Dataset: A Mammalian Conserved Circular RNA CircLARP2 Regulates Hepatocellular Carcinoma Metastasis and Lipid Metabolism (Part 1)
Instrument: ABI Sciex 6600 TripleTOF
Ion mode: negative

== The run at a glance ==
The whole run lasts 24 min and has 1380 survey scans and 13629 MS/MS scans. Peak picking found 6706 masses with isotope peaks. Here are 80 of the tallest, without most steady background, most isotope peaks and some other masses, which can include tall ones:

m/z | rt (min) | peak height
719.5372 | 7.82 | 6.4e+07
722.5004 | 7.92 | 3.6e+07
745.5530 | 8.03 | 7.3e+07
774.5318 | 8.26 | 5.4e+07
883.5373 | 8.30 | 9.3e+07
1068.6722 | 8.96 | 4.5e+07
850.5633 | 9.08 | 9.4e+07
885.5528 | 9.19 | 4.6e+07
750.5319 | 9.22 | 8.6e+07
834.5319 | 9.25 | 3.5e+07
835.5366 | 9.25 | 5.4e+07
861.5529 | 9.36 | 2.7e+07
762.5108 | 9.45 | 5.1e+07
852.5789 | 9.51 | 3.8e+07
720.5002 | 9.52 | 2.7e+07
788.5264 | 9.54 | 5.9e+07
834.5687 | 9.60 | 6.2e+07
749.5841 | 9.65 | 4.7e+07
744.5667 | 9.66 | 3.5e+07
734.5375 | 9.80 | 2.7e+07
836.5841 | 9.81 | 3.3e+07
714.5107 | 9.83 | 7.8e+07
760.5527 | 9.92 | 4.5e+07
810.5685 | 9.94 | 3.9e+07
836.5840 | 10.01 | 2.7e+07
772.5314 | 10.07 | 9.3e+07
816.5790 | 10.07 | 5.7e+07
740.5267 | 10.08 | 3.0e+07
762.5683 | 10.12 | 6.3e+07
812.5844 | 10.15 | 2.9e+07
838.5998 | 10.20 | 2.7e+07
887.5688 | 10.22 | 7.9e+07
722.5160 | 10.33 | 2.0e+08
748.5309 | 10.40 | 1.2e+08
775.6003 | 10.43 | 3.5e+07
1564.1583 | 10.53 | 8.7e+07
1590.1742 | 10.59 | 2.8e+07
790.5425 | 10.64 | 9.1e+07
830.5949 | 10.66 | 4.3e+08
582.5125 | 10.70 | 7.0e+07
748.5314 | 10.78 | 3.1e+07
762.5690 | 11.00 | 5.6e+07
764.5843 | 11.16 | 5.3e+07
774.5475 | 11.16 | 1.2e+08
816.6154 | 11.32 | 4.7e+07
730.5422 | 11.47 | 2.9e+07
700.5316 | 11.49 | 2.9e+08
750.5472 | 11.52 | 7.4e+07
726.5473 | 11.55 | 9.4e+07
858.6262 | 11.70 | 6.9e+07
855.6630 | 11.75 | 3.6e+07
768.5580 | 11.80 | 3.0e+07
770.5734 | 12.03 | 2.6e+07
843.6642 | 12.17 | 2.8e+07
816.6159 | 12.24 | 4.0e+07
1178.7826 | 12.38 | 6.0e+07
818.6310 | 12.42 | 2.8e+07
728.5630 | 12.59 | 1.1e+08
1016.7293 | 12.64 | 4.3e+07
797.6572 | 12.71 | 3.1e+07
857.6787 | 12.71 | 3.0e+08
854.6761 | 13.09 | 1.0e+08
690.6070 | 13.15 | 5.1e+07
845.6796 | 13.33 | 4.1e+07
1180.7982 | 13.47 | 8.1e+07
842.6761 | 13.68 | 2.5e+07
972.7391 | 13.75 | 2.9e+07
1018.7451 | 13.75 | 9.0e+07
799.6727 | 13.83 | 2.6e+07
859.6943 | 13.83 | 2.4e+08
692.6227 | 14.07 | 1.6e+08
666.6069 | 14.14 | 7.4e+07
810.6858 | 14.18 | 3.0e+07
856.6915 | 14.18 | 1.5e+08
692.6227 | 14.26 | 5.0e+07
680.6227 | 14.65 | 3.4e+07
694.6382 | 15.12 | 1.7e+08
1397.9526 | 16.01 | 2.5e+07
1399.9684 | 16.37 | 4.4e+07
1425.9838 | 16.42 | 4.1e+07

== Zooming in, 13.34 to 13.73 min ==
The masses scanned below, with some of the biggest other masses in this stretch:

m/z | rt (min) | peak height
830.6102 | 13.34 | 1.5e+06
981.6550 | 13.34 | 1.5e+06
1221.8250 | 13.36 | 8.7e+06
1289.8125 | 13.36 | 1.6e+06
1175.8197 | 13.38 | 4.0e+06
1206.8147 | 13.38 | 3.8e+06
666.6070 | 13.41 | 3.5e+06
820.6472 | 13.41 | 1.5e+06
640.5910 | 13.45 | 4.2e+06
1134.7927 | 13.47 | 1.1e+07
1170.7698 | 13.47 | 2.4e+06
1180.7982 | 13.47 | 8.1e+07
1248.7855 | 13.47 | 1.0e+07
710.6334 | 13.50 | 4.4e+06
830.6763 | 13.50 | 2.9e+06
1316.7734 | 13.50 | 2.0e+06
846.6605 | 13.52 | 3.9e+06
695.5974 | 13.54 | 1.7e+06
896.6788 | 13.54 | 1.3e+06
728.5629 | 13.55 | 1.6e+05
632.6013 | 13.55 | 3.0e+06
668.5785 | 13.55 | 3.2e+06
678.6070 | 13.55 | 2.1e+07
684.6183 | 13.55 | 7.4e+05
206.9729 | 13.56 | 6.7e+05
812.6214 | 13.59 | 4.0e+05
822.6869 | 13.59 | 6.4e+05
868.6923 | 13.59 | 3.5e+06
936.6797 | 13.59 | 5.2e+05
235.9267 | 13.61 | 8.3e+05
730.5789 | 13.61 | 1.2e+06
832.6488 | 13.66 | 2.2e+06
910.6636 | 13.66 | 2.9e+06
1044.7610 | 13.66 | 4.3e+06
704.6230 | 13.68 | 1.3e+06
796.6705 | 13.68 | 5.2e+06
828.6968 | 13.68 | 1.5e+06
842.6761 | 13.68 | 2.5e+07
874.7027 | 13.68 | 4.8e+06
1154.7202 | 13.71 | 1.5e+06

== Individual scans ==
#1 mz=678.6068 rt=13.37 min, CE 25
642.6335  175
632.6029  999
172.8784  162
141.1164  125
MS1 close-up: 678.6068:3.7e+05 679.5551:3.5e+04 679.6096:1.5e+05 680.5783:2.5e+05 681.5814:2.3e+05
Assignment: The ion is C42H80NO5-.

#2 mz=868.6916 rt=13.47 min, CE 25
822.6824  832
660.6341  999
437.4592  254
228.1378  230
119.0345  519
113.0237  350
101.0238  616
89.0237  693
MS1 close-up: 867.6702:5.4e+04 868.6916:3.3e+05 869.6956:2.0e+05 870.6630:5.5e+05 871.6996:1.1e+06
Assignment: The ion is C50H94NO10-. Confidence 0.99.
Peak formulas, by exact mass:
- 101.0238: C4H5O3-
- 119.0345: C4H7O4-
- 660.6341: C43H82NO3-

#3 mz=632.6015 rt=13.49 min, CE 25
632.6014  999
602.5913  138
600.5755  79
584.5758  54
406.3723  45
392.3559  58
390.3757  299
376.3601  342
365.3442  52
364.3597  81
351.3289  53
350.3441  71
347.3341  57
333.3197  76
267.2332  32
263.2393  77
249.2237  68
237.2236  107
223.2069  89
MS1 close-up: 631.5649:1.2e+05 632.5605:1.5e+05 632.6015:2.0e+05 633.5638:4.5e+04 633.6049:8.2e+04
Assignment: Elutes with scan 1, and the two masses fit one molecule, C41H79NO3, as [M+HCOO]- there and [M-H]- here. So this ion is probably C41H78NO3-.
Peak formulas, by exact mass:
- 223.2069: C15H27O-
- 237.2236: C16H29O-
- 249.2237: C17H29O-
- 263.2393: C18H31O-
- 267.2332: C17H31O2-
- 347.3341: C24H43O-
- 350.3441: C23H44NO-
- 351.3289: C23H43O2-
- 364.3597: C24H46NO-
- 365.3442: C24H45O2-
- 376.3601: C25H46NO-
- 390.3757: C26H48NO-
- 392.3559: C25H46NO2-
- 600.5755: C40H74NO2- loss of CH4O
- 602.5913: C40H76NO2- loss of CH2O
- 632.6014: C41H78NO3- precursor

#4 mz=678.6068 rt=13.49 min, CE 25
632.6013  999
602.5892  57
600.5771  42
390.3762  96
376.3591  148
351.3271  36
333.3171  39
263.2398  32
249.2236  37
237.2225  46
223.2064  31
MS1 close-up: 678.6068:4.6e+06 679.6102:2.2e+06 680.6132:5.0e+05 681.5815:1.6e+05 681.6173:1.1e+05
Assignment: The ion is C42H80NO5-. Confidence 1.00. Likely class: Sphingolipids.
Peak formulas, by exact mass:
- 237.2225: C16H29O-
- 376.3591: C25H46NO-
- 390.3762: C26H48NO-
- 602.5892: C40H76NO2- loss of C2H4O3
- 632.6013: C41H78NO3- loss of CH2O2

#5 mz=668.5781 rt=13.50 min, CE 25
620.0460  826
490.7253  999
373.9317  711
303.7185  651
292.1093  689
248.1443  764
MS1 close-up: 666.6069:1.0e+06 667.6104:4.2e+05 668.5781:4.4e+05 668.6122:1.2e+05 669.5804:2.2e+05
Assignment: Appears at about the same time as scan 1, and together they fit one molecule, C41H79NO3, as [M+HCOO]- there and [M+Cl]- here. So this ion is probably C41H79ClNO3-.

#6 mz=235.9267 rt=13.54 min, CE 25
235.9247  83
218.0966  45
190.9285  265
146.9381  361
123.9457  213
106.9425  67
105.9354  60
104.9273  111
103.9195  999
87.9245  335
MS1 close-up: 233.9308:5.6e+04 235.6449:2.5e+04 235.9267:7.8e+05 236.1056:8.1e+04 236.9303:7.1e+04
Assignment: Reads as inorganic or metal-containing ion. Confidence 0.80.

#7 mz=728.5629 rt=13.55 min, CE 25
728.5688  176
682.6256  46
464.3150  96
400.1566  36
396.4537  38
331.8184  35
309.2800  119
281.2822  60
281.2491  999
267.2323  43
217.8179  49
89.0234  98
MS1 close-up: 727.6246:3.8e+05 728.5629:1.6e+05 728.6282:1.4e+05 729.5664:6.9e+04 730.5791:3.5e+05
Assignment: Ion C41H79NO7P-, likely [M-H]- of C41H80NO7P; structure open. Confidence 0.96. Likely class: Glycerophospholipids.
Peak formulas, by exact mass:
- 281.2491: C18H33O2-
- 309.2800: C20H37O2-
- 464.3150: C23H47NO6P-
- 728.5688: C41H79NO7P- precursor

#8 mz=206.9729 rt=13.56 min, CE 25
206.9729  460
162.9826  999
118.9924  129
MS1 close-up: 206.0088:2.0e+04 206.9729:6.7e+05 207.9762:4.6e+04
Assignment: Reads as inorganic or metal-containing ion. Confidence 0.80.

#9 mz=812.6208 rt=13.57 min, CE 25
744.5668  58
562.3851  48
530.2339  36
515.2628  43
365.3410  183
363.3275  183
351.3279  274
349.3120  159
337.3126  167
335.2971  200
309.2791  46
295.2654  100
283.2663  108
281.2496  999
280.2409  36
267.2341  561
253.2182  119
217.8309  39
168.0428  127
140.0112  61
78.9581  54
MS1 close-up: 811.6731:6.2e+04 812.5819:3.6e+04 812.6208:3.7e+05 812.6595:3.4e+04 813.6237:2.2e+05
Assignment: Fragments are those of a phosphatidylethanolamine. Mass fits PE 41:2, C46H88NO8P, as [M-H]-. Only the total of carbons and double bonds is known.
Peak formulas, by exact mass:
- 168.0428: C4H11NO4P-
- 253.2182: C16H29O2-
- 267.2341: C17H31O2-
- 281.2496: C18H33O2-
- 295.2654: C19H35O2-
- 335.2971: C22H39O2-
- 337.3126: C22H41O2-
- 349.3120: C23H41O2-
- 351.3279: C23H43O2-
- 363.3275: C24H43O2-

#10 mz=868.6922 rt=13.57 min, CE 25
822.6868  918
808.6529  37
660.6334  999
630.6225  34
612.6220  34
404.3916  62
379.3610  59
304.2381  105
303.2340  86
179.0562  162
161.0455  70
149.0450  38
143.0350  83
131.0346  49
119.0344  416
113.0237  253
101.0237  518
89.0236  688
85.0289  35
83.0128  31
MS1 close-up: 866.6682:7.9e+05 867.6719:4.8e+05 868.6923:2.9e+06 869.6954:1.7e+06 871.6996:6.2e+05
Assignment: The ion is C50H94NO10-. Confidence 0.99.
Peak formulas, by exact mass:
- 131.0346: C5H7O4-
- 143.0350: C6H7O4-
- 161.0455: C6H9O5-
- 179.0562: C6H11O6-
- 303.2340: C20H31O2-
- 404.3916: C27H50NO-
- 660.6334: C43H82NO3-
- 822.6868: C49H92NO8- loss of CH2O2

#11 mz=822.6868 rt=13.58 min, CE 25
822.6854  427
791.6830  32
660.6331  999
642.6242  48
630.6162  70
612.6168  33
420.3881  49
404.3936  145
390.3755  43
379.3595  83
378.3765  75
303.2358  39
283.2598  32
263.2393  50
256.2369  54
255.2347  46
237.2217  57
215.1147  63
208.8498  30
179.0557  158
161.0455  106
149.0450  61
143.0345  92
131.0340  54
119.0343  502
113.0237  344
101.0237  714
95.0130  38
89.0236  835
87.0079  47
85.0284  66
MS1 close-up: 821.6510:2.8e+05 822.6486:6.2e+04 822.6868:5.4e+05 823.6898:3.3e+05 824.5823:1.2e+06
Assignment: Elutes with scan 2, and the two masses fit one molecule, C49H93NO8, as [M+HCOO]- there and [M-H]- here. Lipid HexCer 43:2;O2 (C49H93NO8, [M-H]-); chains and positions are not fixed.

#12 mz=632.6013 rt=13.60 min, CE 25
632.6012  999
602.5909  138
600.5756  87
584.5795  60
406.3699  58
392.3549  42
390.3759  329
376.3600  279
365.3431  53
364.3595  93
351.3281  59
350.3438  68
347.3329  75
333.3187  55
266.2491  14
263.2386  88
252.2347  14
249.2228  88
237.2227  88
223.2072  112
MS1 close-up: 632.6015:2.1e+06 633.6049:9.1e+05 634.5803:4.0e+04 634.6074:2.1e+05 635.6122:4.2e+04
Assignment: This mass peaks at the same time as that of scan 1, and together they fit one molecule, C41H79NO3, as [M+HCOO]- there and [M-H]- here. The ion is then C41H78NO3-.
Peak formulas, by exact mass:
- 223.2072: C15H27O-
- 237.2227: C16H29O-
- 249.2228: C17H29O-
- 252.2347: C16H30NO-
- 263.2386: C18H31O-
- 266.2491: C17H32NO-
- 347.3329: C24H43O-
- 350.3438: C23H44NO-
- 351.3281: C23H43O2-
- 364.3595: C24H46NO-
- 365.3431: C24H45O2-
- 376.3600: C25H46NO-
- 390.3759: C26H48NO-
- 392.3549: C25H46NO2-
- 406.3699: C26H48NO2-
- 584.5795: C40H74NO- loss of CH4O2
- 600.5756: C40H74NO2- loss of CH4O
- 602.5909: C40H76NO2- loss of CH2O
- 632.6012: C41H78NO3- precursor

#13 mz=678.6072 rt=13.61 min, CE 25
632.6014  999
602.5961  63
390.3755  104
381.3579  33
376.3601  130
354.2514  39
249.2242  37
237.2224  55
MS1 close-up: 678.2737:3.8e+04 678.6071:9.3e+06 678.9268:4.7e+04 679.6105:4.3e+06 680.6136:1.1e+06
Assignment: The ion is C42H80NO5-. Confidence 1.00. Likely class: Sphingolipids.
Peak formulas, by exact mass:
- 237.2224: C16H29O-
- 376.3601: C25H46NO-
- 390.3755: C26H48NO-
- 632.6014: C41H78NO3- loss of CH2O2

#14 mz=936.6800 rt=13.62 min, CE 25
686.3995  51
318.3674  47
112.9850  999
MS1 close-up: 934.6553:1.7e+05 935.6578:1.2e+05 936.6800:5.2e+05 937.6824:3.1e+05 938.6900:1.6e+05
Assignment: Comes out with scan 11, and together they fit one molecule, C49H93NO8, as [M-H]- there and [M+CF3COO]- here. That would make the ion C51H93F3NO10-.
Peak formulas, by exact mass:
- 112.9850: C2F3O2-

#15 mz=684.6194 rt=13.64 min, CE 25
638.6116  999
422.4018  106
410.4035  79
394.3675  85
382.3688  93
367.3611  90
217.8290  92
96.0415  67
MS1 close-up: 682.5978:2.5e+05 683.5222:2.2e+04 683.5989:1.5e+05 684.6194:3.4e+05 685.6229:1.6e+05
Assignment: The ion is C41H82NO6-. Confidence 1.00. Likely class: Sphingolipids.
Peak formulas, by exact mass:
- 422.4018: C27H52NO2-
- 638.6116: C40H80NO4- loss of CH2O2

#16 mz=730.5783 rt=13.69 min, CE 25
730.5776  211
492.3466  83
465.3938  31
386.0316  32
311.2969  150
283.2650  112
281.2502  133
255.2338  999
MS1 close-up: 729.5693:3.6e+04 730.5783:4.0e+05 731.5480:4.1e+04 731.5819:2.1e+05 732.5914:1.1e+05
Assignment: The ion is C41H81NO7P-. Confidence 0.98. Likely class: Glycerophospholipids.
Peak formulas, by exact mass:
- 255.2338: C16H31O2-
- 281.2502: C18H33O2-
- 283.2650: C18H35O2-
- 311.2969: C20H39O2-
- 492.3466: C25H51NO6P-
- 730.5776: C41H81NO7P- precursor

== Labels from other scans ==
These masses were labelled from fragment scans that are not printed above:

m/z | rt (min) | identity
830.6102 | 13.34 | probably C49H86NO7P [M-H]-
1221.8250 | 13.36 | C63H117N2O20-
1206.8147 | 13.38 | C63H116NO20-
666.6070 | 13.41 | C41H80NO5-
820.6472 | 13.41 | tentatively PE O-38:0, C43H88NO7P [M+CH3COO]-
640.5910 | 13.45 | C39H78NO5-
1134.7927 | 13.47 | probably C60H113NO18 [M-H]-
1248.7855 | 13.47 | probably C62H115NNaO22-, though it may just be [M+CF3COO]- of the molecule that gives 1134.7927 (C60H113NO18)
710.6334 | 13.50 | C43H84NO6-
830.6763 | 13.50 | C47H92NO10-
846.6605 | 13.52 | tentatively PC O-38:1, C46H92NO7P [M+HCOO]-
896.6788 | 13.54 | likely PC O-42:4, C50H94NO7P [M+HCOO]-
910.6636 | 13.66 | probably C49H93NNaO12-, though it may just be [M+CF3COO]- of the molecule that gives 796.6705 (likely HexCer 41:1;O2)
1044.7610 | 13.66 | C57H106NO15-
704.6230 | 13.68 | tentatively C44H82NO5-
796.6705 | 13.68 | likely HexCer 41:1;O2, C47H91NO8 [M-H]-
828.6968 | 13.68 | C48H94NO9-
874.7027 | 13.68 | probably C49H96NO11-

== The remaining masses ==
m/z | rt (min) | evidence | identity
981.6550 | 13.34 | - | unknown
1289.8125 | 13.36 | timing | probably [M+HCOO+HCOONa]- of the molecule that gives 1221.8250 (C62H116N2O18)
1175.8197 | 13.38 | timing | probably [M-H]- of the molecule that gives 1221.8250 (C62H116N2O18)
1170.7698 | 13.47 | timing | probably [M+Cl]- of the molecule that gives 1134.7927 (C60H113NO18)
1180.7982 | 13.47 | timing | probably [M+HCOO]- of the molecule that gives 1134.7927 (C60H113NO18)
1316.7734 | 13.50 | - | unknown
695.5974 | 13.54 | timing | probably [M+NO3]- of the molecule that gives 678.6070 (C41H79NO3)
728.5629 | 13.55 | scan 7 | probably C41H80NO7P [M-H]-
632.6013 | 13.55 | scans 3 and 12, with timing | probably [M-H]- of the molecule that gives 678.6070 (C41H79NO3)
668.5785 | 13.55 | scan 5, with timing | probably [M+Cl]- of the molecule that gives 678.6070 (C41H79NO3)
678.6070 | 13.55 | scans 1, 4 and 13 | probably C42H80NO5-, which with 632.6013, 668.5785 and 695.5974 fits [M+HCOO]- of C41H79NO3
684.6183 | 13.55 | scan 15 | C41H82NO6-
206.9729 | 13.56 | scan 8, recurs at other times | probably an inorganic or metal-containing ion (perhaps background, or a peak's tail)
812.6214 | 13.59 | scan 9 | PE 41:2, C46H88NO8P [M-H]-
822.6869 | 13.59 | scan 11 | likely HexCer 43:2;O2, C49H93NO8 [M-H]-
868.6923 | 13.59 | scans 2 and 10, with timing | probably [M+HCOO]- of the molecule that gives 822.6869 (likely HexCer 43:2;O2)
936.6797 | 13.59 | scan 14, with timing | probably [M+CF3COO]- of the molecule that gives 822.6869 (likely HexCer 43:2;O2)
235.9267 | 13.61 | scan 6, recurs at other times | probably an inorganic or metal-containing ion (perhaps background, or a peak's tail)
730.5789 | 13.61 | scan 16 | C41H81NO7P-
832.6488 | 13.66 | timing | probably [M+Cl]- of the molecule that gives 796.6705 (likely HexCer 41:1;O2)
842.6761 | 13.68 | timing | probably [M+HCOO]- of the molecule that gives 796.6705 (likely HexCer 41:1;O2)
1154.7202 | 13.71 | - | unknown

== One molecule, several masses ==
- At 13.36 min, 3 masses probably come from one molecule, C62H116N2O18: 1221.8250 [M+HCOO]-, 1175.8197 [M-H]- and 1289.8125 [M+HCOO+HCOONa]-.
- At 13.47 min, 3 masses probably come from one molecule, C60H113NO18: 1134.7927 [M-H]-, 1180.7982 [M+HCOO]- and 1170.7698 [M+Cl]-.
- At 13.55 min, 4 masses probably come from one molecule, C41H79NO3: 678.6070 [M+HCOO]-, 632.6013 [M-H]-, 668.5785 [M+Cl]- and 695.5974 [M+NO3]-.
- At 13.59 min, 3 masses probably come from one molecule, likely HexCer 43:2;O2 (C49H93NO8): 822.6869 [M-H]-, 868.6923 [M+HCOO]- and 936.6797 [M+CF3COO]-.
- At 13.68 min, 3 masses probably come from one molecule, likely HexCer 41:1;O2 (C47H91NO8): 796.6705 [M-H]-, 842.6761 [M+HCOO]- and 832.6488 [M+Cl]-.